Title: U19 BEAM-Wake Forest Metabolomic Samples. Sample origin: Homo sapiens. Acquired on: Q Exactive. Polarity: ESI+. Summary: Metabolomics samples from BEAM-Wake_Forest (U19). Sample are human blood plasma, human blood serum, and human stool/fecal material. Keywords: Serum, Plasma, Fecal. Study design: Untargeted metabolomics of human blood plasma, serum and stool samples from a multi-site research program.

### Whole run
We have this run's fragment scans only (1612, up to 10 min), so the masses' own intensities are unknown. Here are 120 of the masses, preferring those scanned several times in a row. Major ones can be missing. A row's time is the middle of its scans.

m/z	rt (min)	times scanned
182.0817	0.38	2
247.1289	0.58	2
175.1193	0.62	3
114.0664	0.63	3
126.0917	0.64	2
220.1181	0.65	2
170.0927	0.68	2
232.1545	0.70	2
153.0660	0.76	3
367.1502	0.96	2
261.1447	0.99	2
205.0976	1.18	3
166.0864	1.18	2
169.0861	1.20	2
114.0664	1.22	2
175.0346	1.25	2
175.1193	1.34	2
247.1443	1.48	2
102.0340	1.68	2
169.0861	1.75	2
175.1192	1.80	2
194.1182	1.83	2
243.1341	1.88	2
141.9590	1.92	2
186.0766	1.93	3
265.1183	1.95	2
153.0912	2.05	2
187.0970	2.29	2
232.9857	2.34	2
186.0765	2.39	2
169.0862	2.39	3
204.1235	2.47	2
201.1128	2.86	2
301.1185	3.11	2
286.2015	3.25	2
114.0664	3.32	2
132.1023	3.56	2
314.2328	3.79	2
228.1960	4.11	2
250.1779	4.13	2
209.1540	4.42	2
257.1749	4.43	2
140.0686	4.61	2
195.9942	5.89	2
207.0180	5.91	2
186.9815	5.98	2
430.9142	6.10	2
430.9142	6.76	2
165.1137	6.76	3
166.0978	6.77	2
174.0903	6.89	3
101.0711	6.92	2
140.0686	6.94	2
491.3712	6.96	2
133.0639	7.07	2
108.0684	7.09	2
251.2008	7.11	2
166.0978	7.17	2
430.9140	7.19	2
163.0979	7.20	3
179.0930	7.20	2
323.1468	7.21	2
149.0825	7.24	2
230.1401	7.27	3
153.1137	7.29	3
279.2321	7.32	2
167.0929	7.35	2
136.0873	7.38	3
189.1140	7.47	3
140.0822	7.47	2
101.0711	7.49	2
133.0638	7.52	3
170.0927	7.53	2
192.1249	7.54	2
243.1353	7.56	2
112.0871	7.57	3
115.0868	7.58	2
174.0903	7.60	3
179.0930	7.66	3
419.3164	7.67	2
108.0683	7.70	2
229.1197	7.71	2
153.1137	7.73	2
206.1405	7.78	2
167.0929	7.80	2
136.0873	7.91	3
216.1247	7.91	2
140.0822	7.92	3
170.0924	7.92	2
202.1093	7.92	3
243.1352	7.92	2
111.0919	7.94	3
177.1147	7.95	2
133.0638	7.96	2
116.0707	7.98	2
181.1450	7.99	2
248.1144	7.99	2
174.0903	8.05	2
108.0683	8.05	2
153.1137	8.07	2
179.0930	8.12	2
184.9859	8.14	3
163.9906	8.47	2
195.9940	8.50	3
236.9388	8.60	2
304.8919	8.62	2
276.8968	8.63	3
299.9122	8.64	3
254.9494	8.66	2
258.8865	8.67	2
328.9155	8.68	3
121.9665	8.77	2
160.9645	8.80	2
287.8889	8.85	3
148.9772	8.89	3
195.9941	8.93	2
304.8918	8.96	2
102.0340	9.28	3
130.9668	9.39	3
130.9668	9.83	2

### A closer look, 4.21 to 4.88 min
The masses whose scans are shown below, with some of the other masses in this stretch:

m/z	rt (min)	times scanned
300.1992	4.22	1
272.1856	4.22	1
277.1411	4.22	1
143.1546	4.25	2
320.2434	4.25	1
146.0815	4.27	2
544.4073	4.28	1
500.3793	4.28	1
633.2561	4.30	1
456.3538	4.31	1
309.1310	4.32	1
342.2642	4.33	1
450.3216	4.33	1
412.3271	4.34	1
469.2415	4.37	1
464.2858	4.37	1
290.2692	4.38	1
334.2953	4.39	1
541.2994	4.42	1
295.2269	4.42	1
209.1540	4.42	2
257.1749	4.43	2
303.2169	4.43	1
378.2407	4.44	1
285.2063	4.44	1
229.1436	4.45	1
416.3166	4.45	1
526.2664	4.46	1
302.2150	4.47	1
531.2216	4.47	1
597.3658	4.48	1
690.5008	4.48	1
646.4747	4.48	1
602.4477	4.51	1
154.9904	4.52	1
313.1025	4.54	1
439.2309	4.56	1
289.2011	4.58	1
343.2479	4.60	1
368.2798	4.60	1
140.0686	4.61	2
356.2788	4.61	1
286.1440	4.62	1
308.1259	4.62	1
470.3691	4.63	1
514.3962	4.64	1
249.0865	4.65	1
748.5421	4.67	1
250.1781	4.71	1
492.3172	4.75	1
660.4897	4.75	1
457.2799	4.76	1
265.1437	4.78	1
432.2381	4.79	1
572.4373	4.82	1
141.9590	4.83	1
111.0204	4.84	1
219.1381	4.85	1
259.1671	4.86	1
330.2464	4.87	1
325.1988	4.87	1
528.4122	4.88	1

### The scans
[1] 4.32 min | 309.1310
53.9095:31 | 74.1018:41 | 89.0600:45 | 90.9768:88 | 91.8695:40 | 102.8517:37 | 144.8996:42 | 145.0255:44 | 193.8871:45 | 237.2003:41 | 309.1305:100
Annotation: Ion formula probably C14H22NaO6+. This ion alone may not settle the call.

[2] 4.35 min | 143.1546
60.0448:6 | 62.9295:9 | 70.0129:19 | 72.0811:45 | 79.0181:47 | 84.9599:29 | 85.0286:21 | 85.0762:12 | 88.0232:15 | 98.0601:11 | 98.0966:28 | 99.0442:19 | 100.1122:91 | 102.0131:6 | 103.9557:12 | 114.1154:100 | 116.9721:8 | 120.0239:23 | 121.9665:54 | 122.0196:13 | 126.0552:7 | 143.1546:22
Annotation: C8H19N2+; most likely C8H18N2 as [M+H]+. No structure assigned.
Peak assignments: 72.0811 C4H10N+ loss of C4H9N; 85.0762 C4H9N2+ loss of C4H10; 98.0966 C6H12N+ loss of C2H7N; 100.1122 C6H14N+ loss of C2H5N; 143.1546 precursor

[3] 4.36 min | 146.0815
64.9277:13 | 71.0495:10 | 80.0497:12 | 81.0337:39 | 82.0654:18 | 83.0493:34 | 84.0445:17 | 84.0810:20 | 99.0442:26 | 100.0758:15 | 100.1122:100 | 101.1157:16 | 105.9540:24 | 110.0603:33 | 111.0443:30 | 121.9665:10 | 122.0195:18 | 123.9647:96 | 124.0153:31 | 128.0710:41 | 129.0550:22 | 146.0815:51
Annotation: Composition C6H12NO3+; not identified further. This ion alone may not settle the call.

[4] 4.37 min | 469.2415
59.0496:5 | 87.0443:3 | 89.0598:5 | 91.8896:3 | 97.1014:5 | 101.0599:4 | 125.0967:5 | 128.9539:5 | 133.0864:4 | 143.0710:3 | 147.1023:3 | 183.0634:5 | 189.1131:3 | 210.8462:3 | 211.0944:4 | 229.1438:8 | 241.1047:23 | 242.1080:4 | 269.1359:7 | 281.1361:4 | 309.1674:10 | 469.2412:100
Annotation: C22H38NaO9+; most likely C22H38O9 as [M+Na]+. No structure assigned.
Peak assignments: 59.0496 C3H7O+; 87.0443 C4H7O2+; 89.0598 C4H9O2+; 97.1014 C7H13+; 101.0599 C5H9O2+; 125.0967 C8H13O+; 133.0864 C6H13O3+; 143.0710 C7H11O3+; 147.1023 C7H15O3+; 183.0634 C7H12NaO4+; 189.1131 C9H17O4+; 211.0944 C9H16NaO4+; 229.1438 C12H21O4+; 241.1047 C10H18NaO5+; 269.1359 C12H22NaO5+; 281.1361 C13H22NaO5+; 309.1674 C15H26NaO5+; 469.2412 precursor

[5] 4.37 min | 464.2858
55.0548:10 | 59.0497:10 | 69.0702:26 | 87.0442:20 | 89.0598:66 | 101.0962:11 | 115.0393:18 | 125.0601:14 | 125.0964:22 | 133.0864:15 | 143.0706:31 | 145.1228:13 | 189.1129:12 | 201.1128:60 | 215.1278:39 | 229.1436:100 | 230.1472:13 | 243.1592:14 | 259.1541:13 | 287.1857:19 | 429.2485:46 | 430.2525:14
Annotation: Appears at about the same time as scan 4, and the two masses fit one molecule, C22H38O9, as [M+Na]+ there and [M+NH4]+ here. So this ion is probably C22H42NO9+.
Peak assignments: 55.0548 C4H7+; 59.0497 C3H7O+; 69.0702 C5H9+; 87.0442 C4H7O2+; 89.0598 C4H9O2+; 101.0962 C6H13O+; 115.0393 C5H7O3+; 125.0601 C7H9O2+; 125.0964 C8H13O+; 133.0864 C6H13O3+; 143.0706 C7H11O3+; 145.1228 C8H17O2+; 189.1129 C9H17O4+; 201.1128 C10H17O4+; 215.1278 C11H19O4+; 229.1436 C12H21O4+; 243.1592 C13H23O4+; 259.1541 C13H23O5+; 287.1857 C15H27O5+; 429.2485 C22H37O8+ loss of H2O + NH3

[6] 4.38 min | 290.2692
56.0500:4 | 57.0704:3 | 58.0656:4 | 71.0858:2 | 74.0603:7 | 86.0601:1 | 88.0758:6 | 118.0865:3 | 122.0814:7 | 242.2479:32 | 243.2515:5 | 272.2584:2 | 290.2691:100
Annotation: Composition C16H36NO3+; not identified further. Likely class: Organonitrogen compounds.
Peak assignments: 56.0500 C3H6N+; 57.0704 C4H9+; 58.0656 C3H8N+; 71.0858 C5H11+; 74.0603 C3H8NO+; 88.0758 C4H10NO+; 118.0865 C5H12NO2+; 122.0814 C4H12NO3+; 242.2479 C15H32NO+ loss of CH4O2; 272.2584 C16H34NO2+ loss of H2O; 290.2691 precursor

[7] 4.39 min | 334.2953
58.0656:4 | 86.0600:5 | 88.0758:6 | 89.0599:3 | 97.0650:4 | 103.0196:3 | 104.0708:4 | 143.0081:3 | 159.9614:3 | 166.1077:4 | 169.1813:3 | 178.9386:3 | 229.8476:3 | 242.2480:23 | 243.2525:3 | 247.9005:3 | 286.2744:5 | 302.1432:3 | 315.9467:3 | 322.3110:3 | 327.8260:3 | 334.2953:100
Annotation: Ion formula probably C18H40NO4+.
Peak assignments: 58.0656 C3H8N+; 86.0600 C4H8NO+; 88.0758 C4H10NO+; 97.0650 C6H9O+; 104.0708 C4H10NO2+; 166.1077 C6H16NO4+; 242.2480 C15H32NO+ loss of C3H8O3; 286.2744 C17H36NO2+ loss of CH4O2; 334.2953 precursor

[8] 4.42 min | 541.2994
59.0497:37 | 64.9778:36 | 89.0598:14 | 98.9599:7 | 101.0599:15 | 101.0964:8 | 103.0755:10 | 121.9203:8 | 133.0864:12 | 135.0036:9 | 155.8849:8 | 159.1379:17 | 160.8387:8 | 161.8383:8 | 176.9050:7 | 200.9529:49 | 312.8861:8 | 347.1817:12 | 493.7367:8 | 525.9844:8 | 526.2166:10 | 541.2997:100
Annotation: Low-mass fragments fit 159.1379 C9H19O2+, 133.0864 C6H13O3+, 103.0755 C5H11O2+, 101.0964 C6H13O+, 101.0599 C5H9O2+, 89.0598 C4H9O2+, 59.0497 C3H7O+. Commonly read as 133.0864 (polyethylene glycol unit), 89.0598 (polyethylene glycol unit), though other structures fit. Formula: undetermined. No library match.

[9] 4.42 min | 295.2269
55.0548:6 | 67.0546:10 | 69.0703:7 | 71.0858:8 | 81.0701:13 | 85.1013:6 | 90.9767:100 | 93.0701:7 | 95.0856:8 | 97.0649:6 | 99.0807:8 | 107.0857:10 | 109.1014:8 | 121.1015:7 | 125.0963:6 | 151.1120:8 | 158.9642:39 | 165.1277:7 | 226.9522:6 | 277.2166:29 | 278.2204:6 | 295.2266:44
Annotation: C18H31O3+; most likely C18H30O3 as [M+H]+. No structure assigned. Much of the strong signal is not assigned to this ion.

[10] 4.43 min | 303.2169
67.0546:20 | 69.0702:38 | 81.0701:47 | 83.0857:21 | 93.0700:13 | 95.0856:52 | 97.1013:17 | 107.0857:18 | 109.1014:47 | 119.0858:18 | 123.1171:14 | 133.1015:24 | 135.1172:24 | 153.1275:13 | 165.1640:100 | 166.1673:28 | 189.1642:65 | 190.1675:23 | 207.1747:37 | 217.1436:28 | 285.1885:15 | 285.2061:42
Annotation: C16H31O5+; most likely C16H30O5 as [M+H]+. No structure assigned.
Peak assignments: 67.0546 C5H7+; 69.0702 C5H9+; 81.0701 C6H9+; 83.0857 C6H11+; 93.0700 C7H9+; 95.0856 C7H11+; 97.1013 C7H13+; 107.0857 C8H11+; 109.1014 C8H13+; 119.0858 C9H11+; 123.1171 C9H15+; 133.1015 C10H13+; 135.1172 C10H15+; 153.1275 C10H17O+; 165.1640 C12H21+; 189.1642 C14H21+; 207.1747 C14H23O+; 217.1436 C11H21O4+ loss of C5H10O; 285.2061 C16H29O4+ loss of H2O

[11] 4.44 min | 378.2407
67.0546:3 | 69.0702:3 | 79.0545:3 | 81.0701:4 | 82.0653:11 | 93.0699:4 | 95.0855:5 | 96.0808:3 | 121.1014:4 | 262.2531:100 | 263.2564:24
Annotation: Composition C18H37NO5P+; not identified further. Much of the strong signal is not assigned to this ion.

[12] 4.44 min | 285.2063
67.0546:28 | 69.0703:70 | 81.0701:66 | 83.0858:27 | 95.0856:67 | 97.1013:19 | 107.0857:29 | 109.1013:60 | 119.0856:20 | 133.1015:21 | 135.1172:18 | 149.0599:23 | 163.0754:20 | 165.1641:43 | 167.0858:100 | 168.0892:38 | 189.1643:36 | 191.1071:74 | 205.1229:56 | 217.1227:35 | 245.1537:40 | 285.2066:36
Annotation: Comes out with scan 10, and together they fit one molecule, C16H30O5, as [M+H]+ there and [M+H-H2O]+ here. So this ion is probably C16H29O4+.
Peak assignments: 67.0546 C5H7+; 69.0703 C5H9+; 81.0701 C6H9+; 83.0858 C6H11+; 95.0856 C7H11+; 97.1013 C7H13+; 107.0857 C8H11+; 109.1013 C8H13+; 119.0856 C9H11+; 133.1015 C10H13+; 135.1172 C10H15+; 149.0599 C9H9O2+; 165.1641 C12H21+; 189.1643 C14H21+; 205.1229 C13H17O2+; 285.2066 precursor

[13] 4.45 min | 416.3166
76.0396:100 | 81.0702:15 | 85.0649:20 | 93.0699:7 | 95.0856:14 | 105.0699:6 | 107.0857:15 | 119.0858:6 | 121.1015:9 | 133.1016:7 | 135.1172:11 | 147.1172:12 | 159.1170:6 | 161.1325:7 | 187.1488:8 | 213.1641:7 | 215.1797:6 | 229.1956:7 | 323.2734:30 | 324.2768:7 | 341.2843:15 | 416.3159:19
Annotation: Composition C26H42NO3+; not identified further. Likely class: Steroids and steroid derivatives.
Peak assignments: 76.0396 C2H6NO2+; 81.0702 C6H9+; 85.0649 C5H9O+; 93.0699 C7H9+; 95.0856 C7H11+; 105.0699 C8H9+; 107.0857 C8H11+; 119.0858 C9H11+; 121.1015 C9H13+; 133.1016 C10H13+; 135.1172 C10H15+; 147.1172 C11H15+; 159.1170 C12H15+; 161.1325 C12H17+; 187.1488 C14H19+; 213.1641 C16H21+; 215.1797 C16H23+; 229.1956 C17H25+; 323.2734 C24H35+ loss of C2H7NO3; 341.2843 C24H37O+ loss of C2H5NO2; 416.3159 precursor

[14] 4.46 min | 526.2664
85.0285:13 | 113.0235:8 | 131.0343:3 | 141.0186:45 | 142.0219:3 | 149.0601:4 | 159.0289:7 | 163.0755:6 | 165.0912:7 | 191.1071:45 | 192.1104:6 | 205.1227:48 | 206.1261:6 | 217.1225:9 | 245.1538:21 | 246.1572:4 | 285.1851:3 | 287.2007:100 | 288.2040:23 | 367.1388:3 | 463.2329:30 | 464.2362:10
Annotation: C26H40NO10+; most likely C26H36O10 as [M+NH4]+. No structure assigned. Likely class: Prenol lipids.
Peak assignments: 85.0285 C4H5O2+; 113.0235 C5H5O3+; 141.0186 C6H5O4+; 159.0289 C6H7O5+; 163.0755 C10H11O2+; 165.0912 C10H13O2+; 191.1071 C12H15O2+; 205.1227 C13H17O2+; 217.1225 C14H17O2+; 245.1538 C16H21O2+; 287.2007 C19H27O2+; 463.2329 C25H35O8+ loss of CH5NO2

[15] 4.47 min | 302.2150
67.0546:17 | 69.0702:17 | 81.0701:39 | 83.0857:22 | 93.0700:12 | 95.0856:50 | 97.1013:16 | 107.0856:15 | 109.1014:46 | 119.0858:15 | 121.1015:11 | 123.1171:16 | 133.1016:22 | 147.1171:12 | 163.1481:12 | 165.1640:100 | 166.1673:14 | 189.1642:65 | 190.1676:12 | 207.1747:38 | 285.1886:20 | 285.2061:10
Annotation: Ion formula probably C16H32NO2S+.
Peak assignments: 67.0546 C5H7+; 69.0702 C5H9+; 81.0701 C6H9+; 83.0857 C6H11+; 93.0700 C7H9+; 95.0856 C7H11+; 97.1013 C7H13+; 107.0856 C8H11+; 109.1014 C8H13+; 119.0858 C9H11+; 121.1015 C9H13+; 123.1171 C9H15+; 133.1016 C10H13+; 147.1171 C11H15+; 163.1481 C12H19+; 165.1640 C12H21+; 189.1642 C14H21+; 207.1747 C14H23O+; 285.1886 C16H29O2S+ loss of NH3

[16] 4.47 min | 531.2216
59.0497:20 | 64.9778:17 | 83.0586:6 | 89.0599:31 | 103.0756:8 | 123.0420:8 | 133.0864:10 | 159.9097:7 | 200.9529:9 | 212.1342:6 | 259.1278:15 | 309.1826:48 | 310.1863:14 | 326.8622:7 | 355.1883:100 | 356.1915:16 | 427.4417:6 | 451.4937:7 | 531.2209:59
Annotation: Appears at about the same time as scan 14, and the two masses fit one molecule, C26H36O10, as [M+NH4]+ there and [M+Na]+ here. That would make the ion C26H36NaO10+.
Peak assignments: 59.0497 C3H7O+; 89.0599 C4H9O2+; 103.0756 C5H11O2+; 123.0420 C5H8NaO2+; 133.0864 C6H13O3+; 309.1826 C19H26NaO2+; 355.1883 C20H28NaO4+; 531.2209 precursor

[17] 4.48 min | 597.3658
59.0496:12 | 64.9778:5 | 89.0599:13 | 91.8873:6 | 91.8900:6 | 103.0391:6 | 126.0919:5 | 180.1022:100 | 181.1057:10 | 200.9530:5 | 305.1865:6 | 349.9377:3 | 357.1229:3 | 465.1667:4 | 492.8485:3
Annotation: [M+H]+ of C33H48N4O6, probably Stercobilinogen, CCC1C(=O)NC(Cc2[nH]c(Cc3[nH]c(CC4NC(=O)C(C)C4CC)c(C)c3CCC(=O)O)c(CCC(=O)O)c2C)C1C. This ion alone may not settle the call.
Peak assignments: 59.0496 C3H7O+; 103.0391 C4H7O3+; 126.0919 C7H12NO+; 180.1022 C10H14NO2+; 305.1865 C17H25N2O3+

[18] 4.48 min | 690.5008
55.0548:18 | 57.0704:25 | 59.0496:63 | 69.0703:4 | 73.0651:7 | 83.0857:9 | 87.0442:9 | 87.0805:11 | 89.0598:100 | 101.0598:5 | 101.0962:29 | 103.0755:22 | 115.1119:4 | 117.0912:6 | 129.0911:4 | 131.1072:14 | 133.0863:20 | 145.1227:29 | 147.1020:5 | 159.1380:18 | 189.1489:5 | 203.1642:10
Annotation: C33H72NO13+; most likely C33H68O13 as [M+NH4]+. No structure assigned. Likely class: Organooxygen compounds.
Peak assignments: 55.0548 C4H7+; 57.0704 C4H9+; 59.0496 C3H7O+; 69.0703 C5H9+; 73.0651 C4H9O+; 83.0857 C6H11+; 87.0442 C4H7O2+; 87.0805 C5H11O+; 89.0598 C4H9O2+; 101.0598 C5H9O2+; 101.0962 C6H13O+; 103.0755 C5H11O2+; 115.1119 C7H15O+; 117.0912 C6H13O2+; 129.0911 C7H13O2+; 131.1072 C7H15O2+; 133.0863 C6H13O3+; 145.1227 C8H17O2+; 147.1020 C7H15O3+; 159.1380 C9H19O2+; 189.1489 C10H21O3+; 203.1642 C11H23O3+

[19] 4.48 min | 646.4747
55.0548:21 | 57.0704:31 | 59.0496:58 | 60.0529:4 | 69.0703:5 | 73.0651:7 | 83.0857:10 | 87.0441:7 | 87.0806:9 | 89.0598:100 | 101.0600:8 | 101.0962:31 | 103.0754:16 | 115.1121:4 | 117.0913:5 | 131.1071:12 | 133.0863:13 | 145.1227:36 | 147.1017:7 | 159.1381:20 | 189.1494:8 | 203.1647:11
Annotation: C31H68NO12+; most likely C31H64O12 as [M+NH4]+. No structure assigned.
Peak assignments: 55.0548 C4H7+; 57.0704 C4H9+; 59.0496 C3H7O+; 69.0703 C5H9+; 73.0651 C4H9O+; 83.0857 C6H11+; 87.0441 C4H7O2+; 87.0806 C5H11O+; 89.0598 C4H9O2+; 101.0600 C5H9O2+; 101.0962 C6H13O+; 103.0754 C5H11O2+; 117.0913 C6H13O2+; 131.1071 C7H15O2+; 133.0863 C6H13O3+; 145.1227 C8H17O2+; 147.1017 C7H15O3+; 159.1381 C9H19O2+; 189.1494 C10H21O3+; 203.1647 C11H23O3+

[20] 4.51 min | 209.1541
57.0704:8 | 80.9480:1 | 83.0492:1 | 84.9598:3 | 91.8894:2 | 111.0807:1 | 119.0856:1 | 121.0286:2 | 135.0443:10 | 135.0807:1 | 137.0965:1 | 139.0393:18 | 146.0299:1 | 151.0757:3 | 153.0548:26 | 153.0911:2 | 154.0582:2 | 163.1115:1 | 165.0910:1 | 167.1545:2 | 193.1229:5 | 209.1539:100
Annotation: Composition C13H21O2+; not identified further. This scan alone may not settle the call.

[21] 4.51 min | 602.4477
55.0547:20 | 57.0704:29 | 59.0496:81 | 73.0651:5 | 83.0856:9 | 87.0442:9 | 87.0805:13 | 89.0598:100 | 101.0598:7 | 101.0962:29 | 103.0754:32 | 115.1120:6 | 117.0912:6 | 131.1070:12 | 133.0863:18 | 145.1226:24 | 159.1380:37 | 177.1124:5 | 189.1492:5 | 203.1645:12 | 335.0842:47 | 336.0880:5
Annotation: Tentatively CCCCCOCCOCCOCCOCCOCCOCCOCCOCCOCCOCCOCCCC or a related isomer (C29H60O11, [M+NH4]+). Likely class: Organooxygen compounds.
Peak assignments: 55.0547 C4H7+; 57.0704 C4H9+; 59.0496 C3H7O+; 73.0651 C4H9O+; 83.0856 C6H11+; 87.0442 C4H7O2+; 87.0805 C5H11O+; 89.0598 C4H9O2+; 101.0598 C5H9O2+; 101.0962 C6H13O+; 103.0754 C5H11O2+; 115.1120 C7H15O+; 117.0912 C6H13O2+; 131.1070 C7H15O2+; 133.0863 C6H13O3+; 145.1226 C8H17O2+; 159.1380 C9H19O2+; 177.1124 C8H17O4+; 189.1492 C10H21O3+; 203.1645 C11H23O3+

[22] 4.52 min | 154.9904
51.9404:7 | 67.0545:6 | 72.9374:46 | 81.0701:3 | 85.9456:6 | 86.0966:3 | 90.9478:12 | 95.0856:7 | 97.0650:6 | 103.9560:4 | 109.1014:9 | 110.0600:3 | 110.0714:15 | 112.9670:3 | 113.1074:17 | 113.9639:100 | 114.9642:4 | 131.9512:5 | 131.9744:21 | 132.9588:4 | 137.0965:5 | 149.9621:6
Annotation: Probably not a sample metabolite as such: iron adduct ion, FeC4H7N2O+.

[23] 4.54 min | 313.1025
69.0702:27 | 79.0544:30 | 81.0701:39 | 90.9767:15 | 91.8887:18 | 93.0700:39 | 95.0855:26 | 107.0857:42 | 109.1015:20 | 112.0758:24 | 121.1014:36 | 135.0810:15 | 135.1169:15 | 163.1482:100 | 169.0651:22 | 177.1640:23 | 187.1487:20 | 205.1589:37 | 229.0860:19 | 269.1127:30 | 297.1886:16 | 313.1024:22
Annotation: Precursor loses CO2 to 269.1127. Low-mass fragments fit 135.0810 C9H11O+, 121.1014 C9H13+, 112.0758 C6H10NO+, 109.1015 C8H13+, 107.0857 C8H11+, 95.0855 C7H11+, 93.0700 C7H9+, 81.0701 C6H9+, 79.0544 C6H7+, 69.0702 C5H9+. Formula: undetermined. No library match.

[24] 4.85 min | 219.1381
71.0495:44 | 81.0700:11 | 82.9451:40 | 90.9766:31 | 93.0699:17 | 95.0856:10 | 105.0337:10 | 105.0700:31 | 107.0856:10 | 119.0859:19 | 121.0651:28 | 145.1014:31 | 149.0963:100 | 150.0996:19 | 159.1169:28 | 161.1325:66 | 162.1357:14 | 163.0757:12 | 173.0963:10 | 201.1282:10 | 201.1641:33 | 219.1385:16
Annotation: C14H19O2+; most likely C14H18O2 as [M+H]+. No structure assigned.
Chance of each structure for C14H18O2 [M+H]+: 8,9-Dehydrothymol isobutyrate, C=C(C)c1ccc(C)cc1OC(=O)C(C)C 0.07; 2-methyl-1-[4-(2-methylpropanoyl)phenyl]propan-1-one, CC(C)C(=O)c1ccc(C(=O)C(C)C)cc1 0.03; something else 0.90
Peak assignments: 71.0495 C4H7O+; 81.0700 C6H9+; 93.0699 C7H9+; 95.0856 C7H11+; 105.0337 C7H5O+; 105.0700 C8H9+; 107.0856 C8H11+; 119.0859 C9H11+; 121.0651 C8H9O+ loss of C6H10O; 145.1014 C11H13+ loss of C3H6O2; 149.0963 C10H13O+ loss of C4H6O; 159.1169 C12H15+ loss of C2H4O2; 161.1325 C12H17+ loss of C2H2O2; 163.0757 C10H11O2+ loss of C4H8; 173.0963 C12H13O+ loss of C2H6O; 201.1282 C14H17O+ loss of H2O; 219.1385 precursor

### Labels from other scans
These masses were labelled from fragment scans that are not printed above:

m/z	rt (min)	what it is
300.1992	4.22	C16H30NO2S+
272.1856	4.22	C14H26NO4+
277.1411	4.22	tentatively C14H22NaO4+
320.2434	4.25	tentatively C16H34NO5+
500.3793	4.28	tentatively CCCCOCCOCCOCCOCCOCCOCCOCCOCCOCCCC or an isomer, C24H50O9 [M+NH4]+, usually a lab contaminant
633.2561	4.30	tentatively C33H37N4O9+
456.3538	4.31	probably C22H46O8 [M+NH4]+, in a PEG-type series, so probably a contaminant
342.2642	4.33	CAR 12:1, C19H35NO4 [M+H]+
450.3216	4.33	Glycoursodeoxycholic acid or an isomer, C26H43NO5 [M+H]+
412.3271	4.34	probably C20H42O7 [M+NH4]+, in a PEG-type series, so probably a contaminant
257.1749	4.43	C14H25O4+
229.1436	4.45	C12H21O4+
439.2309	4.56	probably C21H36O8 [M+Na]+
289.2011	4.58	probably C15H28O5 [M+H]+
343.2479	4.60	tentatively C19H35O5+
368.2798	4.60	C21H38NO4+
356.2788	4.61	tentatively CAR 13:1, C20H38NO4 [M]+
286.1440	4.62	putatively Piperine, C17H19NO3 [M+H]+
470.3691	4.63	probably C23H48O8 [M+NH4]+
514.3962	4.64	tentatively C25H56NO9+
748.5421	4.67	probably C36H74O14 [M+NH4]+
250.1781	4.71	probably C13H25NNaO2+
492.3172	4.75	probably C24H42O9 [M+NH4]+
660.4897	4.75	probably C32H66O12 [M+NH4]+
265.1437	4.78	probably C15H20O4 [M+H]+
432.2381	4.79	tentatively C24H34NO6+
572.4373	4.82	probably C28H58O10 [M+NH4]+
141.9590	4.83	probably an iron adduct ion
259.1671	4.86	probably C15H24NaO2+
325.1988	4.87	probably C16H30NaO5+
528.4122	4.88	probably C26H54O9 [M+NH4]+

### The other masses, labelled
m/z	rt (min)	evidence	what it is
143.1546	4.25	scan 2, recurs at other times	probably C8H18N2 [M+H]+ (perhaps background, or a peak's tail)
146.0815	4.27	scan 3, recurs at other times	probably C6H12NO3+ (perhaps background, or a peak's tail)
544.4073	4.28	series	likely an ethoxylated polymer, one of a series with steps of C2H4O
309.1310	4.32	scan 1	tentatively C14H22NaO6+
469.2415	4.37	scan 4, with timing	probably [M+Na]+ of the molecule that gives 464.2858 (C22H38O9)
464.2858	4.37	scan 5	probably C22H38O9 [M+NH4]+
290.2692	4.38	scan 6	C16H36NO3+
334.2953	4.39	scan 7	tentatively C18H40NO4+
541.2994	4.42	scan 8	unassigned
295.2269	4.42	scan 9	probably C18H30O3 [M+H]+ (the spectrum may be mixed)
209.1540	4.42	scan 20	probably C13H21O2+
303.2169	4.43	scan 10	probably C16H30O5 [M+H]+
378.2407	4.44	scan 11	probably C18H37NO5P+ (the spectrum may be mixed)
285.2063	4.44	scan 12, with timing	probably [M+H-H2O]+ of the molecule that gives 303.2169 (C16H30O5)
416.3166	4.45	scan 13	C26H42NO3+
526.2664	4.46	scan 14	probably C26H36O10 [M+NH4]+
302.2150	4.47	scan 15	tentatively C16H32NO2S+
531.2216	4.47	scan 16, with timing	probably [M+Na]+ of the molecule that gives 526.2664 (C26H36O10)
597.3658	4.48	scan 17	likely Stercobilinogen, C33H48N4O6 [M+H]+
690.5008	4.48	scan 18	probably C33H68O13 [M+NH4]+
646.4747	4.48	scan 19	probably C31H64O12 [M+NH4]+
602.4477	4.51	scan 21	tentatively CCCCCOCCOCCOCCOCCOCCOCCOCCOCCOCCOCCOCCCC or an isomer, C29H60O11 [M+NH4]+, usually a lab contaminant
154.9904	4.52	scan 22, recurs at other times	probably an iron adduct ion (perhaps background, or a peak's tail)
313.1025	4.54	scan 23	unassigned
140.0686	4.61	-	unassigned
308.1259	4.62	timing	probably [M+Na]+ of the molecule that gives 286.1440 (putatively Piperine)
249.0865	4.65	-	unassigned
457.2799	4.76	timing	probably [M+H-H2O]+ of the molecule that gives 492.3172 (C24H42O9)
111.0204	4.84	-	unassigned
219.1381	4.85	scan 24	probably C14H18O2 [M+H]+
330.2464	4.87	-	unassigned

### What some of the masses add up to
- At 4.37 min, 2 masses probably come from one molecule, C22H38O9: 464.2858 [M+NH4]+ and 469.2415 [M+Na]+.
- At 4.43 min, 2 masses probably come from one molecule, C16H30O5: 303.2169 [M+H]+ and 285.2063 [M+H-H2O]+.
- At 4.46 min, 2 masses probably come from one molecule, C26H36O10: 526.2664 [M+NH4]+ and 531.2216 [M+Na]+.
- At 4.62 min, 2 masses probably come from one molecule, putatively Piperine (C17H19NO3): 286.1440 [M+H]+ and 308.1259 [M+Na]+.
- At 4.75 min, 2 masses probably come from one molecule, C24H42O9: 492.3172 [M+NH4]+ and 457.2799 [M+H-H2O]+.